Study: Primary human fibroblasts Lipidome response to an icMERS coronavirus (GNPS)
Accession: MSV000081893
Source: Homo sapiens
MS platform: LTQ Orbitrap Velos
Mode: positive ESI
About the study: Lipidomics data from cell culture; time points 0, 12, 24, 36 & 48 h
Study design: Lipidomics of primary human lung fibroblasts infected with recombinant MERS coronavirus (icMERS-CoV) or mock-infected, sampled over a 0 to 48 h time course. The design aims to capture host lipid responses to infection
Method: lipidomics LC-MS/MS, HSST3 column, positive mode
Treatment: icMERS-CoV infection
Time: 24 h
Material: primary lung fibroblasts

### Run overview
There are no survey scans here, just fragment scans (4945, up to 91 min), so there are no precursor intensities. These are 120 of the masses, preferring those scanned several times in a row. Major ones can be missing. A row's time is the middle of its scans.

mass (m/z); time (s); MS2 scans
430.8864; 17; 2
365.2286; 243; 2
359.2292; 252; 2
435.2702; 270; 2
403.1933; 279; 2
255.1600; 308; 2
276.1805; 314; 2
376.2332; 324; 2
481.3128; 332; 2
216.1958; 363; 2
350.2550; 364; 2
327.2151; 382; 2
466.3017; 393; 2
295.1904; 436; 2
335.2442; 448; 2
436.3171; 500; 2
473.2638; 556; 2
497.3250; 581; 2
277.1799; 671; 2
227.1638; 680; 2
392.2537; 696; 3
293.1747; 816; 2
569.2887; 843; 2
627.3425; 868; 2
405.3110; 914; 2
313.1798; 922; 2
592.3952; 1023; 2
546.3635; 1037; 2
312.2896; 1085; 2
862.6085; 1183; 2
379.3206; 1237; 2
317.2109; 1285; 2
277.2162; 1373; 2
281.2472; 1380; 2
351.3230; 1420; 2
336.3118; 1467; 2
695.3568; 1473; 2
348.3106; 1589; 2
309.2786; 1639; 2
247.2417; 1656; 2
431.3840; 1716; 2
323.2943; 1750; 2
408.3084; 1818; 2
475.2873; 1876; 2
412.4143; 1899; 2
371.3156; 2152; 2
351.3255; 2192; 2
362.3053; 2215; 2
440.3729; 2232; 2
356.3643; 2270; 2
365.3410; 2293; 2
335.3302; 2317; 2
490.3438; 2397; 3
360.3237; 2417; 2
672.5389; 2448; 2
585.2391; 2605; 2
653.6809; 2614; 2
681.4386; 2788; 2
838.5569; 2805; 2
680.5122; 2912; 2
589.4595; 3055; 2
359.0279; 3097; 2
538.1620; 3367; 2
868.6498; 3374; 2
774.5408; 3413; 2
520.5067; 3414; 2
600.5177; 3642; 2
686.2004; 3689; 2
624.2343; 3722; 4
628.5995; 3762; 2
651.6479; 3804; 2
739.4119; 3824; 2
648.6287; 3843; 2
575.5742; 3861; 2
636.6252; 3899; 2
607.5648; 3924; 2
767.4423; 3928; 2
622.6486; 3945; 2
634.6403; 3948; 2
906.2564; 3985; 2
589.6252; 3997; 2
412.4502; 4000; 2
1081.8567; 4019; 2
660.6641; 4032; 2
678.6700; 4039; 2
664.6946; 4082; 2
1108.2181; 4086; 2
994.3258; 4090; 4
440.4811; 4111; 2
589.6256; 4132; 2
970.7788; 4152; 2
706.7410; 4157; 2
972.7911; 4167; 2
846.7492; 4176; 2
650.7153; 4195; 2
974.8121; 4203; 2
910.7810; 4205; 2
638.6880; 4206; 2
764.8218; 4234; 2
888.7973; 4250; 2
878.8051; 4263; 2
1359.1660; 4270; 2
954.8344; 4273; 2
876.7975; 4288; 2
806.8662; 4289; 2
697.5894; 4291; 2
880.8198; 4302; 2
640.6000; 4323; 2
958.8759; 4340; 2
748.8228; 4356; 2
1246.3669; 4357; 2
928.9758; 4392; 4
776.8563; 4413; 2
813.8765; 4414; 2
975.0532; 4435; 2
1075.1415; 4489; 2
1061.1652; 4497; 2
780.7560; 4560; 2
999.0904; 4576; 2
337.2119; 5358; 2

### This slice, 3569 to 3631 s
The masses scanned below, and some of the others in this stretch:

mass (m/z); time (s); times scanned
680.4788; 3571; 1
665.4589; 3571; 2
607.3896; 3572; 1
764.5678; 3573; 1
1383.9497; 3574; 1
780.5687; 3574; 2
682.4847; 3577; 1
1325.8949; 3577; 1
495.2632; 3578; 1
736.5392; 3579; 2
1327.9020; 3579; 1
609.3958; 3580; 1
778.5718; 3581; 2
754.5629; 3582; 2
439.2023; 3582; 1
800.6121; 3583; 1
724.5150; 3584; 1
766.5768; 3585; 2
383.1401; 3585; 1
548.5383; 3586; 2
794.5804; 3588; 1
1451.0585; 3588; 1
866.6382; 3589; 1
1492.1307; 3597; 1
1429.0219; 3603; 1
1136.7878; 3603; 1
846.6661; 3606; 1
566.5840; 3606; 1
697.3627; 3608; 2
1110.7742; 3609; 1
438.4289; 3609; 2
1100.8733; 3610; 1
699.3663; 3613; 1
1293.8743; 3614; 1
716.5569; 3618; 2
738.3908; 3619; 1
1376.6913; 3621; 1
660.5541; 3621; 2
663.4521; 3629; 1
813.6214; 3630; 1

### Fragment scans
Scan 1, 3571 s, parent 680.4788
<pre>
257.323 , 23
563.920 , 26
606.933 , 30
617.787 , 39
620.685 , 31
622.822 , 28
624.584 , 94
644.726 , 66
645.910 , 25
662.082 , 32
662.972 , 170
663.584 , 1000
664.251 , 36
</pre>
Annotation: Tentative composition C42H67NO4P+. This ion alone may not settle the call. Much of the strong signal is not assigned to this ion.

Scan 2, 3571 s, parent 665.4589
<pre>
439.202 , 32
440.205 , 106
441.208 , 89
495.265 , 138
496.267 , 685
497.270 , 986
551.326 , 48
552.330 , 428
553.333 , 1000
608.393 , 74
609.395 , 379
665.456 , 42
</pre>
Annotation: Tentative composition C42H64O4P+. The selected precursor is its M+2 isotope peak.

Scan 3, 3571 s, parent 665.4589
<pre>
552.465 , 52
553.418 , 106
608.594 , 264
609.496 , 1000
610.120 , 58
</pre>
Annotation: Tentative composition C42H64O4P+. The selected precursor is its M+2 isotope peak.

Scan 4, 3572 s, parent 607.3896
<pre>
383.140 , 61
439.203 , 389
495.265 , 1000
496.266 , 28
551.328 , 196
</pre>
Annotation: Ion C38H56O4P+, likely [M+H]+ of C38H55O4P; structure open. Confidence 0.88. Class: Organic phosphoric acids and derivatives.
Assigned peaks:
  383.140 C22H24O4P+
  439.203 C26H32O4P+
  495.265 C30H40O4P+
  551.328 C34H48O4P+ (C4H8 lost)
Structure candidates for C38H55O4P [M+H]+, most likely first:
  CC(C)(C)c1ccc(OP(=O)(Oc2ccc(C(C)(C)C)cc2C(C)(C)C)Oc2ccc(C(C)(C)C)cc2C(C)(C)C)cc1 (in silico) (0.16)
  (2-tert-butylphenyl) bis(2,4-ditert-butylphenyl) phosphate, CC(C)(C)c1ccc(OP(=O)(Oc2ccccc2C(C)(C)C)Oc2ccc(C(C)(C)C)cc2C(C)(C)C)c(C(C)(C)C)c1 (0.04)
  something else (0.80)

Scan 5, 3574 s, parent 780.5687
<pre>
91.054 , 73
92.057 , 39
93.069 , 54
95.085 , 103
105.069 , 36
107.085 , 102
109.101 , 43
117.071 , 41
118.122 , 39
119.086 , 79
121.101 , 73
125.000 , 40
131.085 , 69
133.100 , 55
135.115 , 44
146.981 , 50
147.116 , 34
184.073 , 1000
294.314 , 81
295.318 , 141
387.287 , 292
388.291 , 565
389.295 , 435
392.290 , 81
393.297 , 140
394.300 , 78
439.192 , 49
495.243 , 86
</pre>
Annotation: Low-mass fragments fit 131.085 C10H11+, 121.101 C9H13+, 119.086 C9H11+, 107.085 C8H11+, 95.085 C7H11+, 93.069 C7H9+, 91.054 C7H7+.

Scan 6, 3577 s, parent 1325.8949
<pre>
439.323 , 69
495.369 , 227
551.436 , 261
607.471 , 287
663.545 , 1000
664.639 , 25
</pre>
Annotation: Tentative composition C84H127O8P2+. This ion alone may not settle the call. Much of the strong signal is not assigned to this ion.

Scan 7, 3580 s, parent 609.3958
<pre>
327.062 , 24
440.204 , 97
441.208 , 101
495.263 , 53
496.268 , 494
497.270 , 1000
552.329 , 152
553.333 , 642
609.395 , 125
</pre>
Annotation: Tentative composition C38H56O4P+. The selected precursor is its M+2 isotope peak.

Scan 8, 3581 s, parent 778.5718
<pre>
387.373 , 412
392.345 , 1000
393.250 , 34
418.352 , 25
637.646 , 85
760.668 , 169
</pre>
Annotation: The ion is C45H81NO7P+. Confidence 0.98. Class: Glycerophospholipids. A better scan would help confirm this.

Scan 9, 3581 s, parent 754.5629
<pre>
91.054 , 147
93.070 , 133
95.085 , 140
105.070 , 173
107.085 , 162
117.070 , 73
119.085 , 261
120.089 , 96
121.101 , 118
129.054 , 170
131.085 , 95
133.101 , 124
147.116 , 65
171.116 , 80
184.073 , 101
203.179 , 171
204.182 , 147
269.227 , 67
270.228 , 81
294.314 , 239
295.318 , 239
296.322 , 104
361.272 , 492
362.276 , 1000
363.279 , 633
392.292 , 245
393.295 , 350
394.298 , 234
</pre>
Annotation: Low-mass fragments fit 133.101 C10H13+, 131.085 C10H11+, 121.101 C9H13+, 119.085 C9H11+, 117.070 C9H9+, 107.085 C8H11+, 105.070 C8H9+, 95.085 C7H11+, 93.070 C7H9+, 91.054 C7H7+.

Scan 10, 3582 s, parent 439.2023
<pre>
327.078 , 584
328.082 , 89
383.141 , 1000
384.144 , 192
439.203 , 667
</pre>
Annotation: Ion C26H32O4P+, likely [M+H]+ of C26H31O4P; structure open. Confidence 0.78.
Assigned peaks:
  327.078 C18H16O4P+
  383.141 C22H24O4P+ (C4H8 lost)
  439.203 C26H32O4P+ (precursor)

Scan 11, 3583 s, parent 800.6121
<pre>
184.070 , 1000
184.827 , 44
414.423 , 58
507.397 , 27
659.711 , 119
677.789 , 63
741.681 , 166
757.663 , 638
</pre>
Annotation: Tentative composition C45H87NO8P+.

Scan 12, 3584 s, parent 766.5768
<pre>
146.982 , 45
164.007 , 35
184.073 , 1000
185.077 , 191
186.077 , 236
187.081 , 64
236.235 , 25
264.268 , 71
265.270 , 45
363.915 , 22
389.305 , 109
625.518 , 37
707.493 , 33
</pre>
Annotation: Tentative composition C44H81NO7P+. Confidence 0.51.
Assigned peaks:
  184.073 C5H15NO4P+
  264.268 C18H34N+
  389.305 C25H41O3+

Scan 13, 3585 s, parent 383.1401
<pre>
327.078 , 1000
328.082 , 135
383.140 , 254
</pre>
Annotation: Ion C22H24O4P+, likely [M+H]+ of C22H23O4P; structure open. A better scan would help confirm this. Confidence 0.92.
Assigned peaks:
  327.078 C18H16O4P+ (C4H8 lost)
  383.140 C22H24O4P+ (precursor)
Structure candidates for C22H23O4P [M+H]+, most likely first:
  (2-tert-butylphenyl) diphenyl phosphate, CC(C)(C)c1ccccc1OP(=O)(Oc1ccccc1)Oc1ccccc1 (0.28)
  (4-tert-butylphenyl) diphenyl phosphate, CC(C)(C)c1ccc(OP(=O)(Oc2ccccc2)Oc2ccccc2)cc1 (0.20)
  something else (0.52)

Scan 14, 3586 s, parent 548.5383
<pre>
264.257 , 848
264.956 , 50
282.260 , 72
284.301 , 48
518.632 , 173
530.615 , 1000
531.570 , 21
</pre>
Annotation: The ion is C36H70NO2+. A better scan would help confirm this. Much of the strong signal is not assigned to this ion.

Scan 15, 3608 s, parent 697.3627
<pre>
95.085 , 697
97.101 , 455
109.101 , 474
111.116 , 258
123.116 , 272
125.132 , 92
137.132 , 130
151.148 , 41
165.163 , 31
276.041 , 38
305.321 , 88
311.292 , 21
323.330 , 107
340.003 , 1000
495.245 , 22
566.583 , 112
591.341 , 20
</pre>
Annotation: Low-mass fragments fit 137.132 C10H17+, 125.132 C9H17+, 123.116 C9H15+, 111.116 C8H15+, 109.101 C8H13+, 97.101 C7H13+, 95.085 C7H11+.

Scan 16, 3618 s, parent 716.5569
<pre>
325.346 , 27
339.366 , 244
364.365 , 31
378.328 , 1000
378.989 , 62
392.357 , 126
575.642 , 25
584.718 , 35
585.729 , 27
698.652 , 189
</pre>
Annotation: Ion C40H79NO7P+, likely [M+H]+ of C40H78NO7P; structure open. Confidence 0.93. Class: Glycerophospholipids. A better scan would help confirm this.

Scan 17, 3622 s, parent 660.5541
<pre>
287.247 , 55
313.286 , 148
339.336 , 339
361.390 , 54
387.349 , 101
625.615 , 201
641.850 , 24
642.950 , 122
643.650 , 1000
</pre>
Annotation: The ion is C41H74NO5+. A better scan would help confirm this. Much of the strong signal is not assigned to this ion.

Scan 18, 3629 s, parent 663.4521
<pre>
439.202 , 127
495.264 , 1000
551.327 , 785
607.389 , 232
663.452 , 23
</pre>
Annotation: [M+H]+ of C42H63O4P; probably Tris(2,4-di-tert-butylphenyl)phosphate, CC(C)(C)c1ccc(OP(=O)(Oc2ccc(C(C)(C)C)cc2C(C)(C)C)Oc2ccc(C(C)(C)C)cc2C(C)(C)C)c(C(C)(C)C)c1 or a near isomer. Confidence 0.75. Class: Organic phosphoric acids and derivatives.
Assigned peaks:
  439.202 C26H32O4P+
  495.264 C30H40O4P+
  551.327 C34H48O4P+
  607.389 C38H56O4P+ (C4H8 lost)
  663.452 C42H64O4P+ (precursor)
Structure candidates for C42H63O4P [M+H]+, most likely first:
  Tris(2,4-di-tert-butylphenyl)phosphate, CC(C)(C)c1ccc(OP(=O)(Oc2ccc(C(C)(C)C)cc2C(C)(C)C)Oc2ccc(C(C)(C)C)cc2C(C)(C)C)c(C(C)(C)C)c1 (0.40)
  tris(3,5-ditert-butylphenyl) phosphate, CC(C)(C)c1cc(OP(=O)(Oc2cc(C(C)(C)C)cc(C(C)(C)C)c2)Oc2cc(C(C)(C)C)cc(C(C)(C)C)c2)cc(C(C)(C)C)c1 (0.04)
  something else (0.56)

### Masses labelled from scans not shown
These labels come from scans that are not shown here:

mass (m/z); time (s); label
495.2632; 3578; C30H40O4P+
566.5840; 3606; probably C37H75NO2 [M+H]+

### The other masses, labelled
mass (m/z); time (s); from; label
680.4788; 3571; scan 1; tentatively C42H67NO4P+ (the spectrum may be mixed)
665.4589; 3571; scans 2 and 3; perhaps an isotope peak of C42H64O4P+
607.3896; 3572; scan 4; probably C38H55O4P [M+H]+
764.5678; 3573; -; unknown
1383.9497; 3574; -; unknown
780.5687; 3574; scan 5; unknown
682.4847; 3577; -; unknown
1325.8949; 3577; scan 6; tentatively C84H127O8P2+ (the spectrum may be mixed)
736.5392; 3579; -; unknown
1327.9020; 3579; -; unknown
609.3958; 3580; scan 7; perhaps an isotope peak of C38H56O4P+
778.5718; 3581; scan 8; probably C45H81NO7P+
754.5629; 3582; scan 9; unknown
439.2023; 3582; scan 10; probably C26H31O4P [M+H]+
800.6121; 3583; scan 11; tentatively C45H87NO8P+
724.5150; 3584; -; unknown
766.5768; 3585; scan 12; tentatively C44H81NO7P+
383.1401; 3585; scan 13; probably C22H23O4P [M+H]+
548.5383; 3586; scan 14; probably C36H70NO2+ (the spectrum may be mixed)
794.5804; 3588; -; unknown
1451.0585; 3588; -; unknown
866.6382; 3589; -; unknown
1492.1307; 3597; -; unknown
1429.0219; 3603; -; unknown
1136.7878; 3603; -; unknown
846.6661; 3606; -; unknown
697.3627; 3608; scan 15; unknown
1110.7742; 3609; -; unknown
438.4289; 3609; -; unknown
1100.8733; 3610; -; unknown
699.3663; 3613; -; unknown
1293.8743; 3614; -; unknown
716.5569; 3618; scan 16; probably C40H78NO7P [M+H]+
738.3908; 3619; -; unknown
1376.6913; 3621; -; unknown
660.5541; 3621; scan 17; probably C41H74NO5+ (the spectrum may be mixed)
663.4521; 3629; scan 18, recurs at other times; likely Tris(2,4-di-tert-butylphenyl)phosphate or an isomer, C42H63O4P [M+H]+, usually a lab contaminant (perhaps background, or a peak's tail)
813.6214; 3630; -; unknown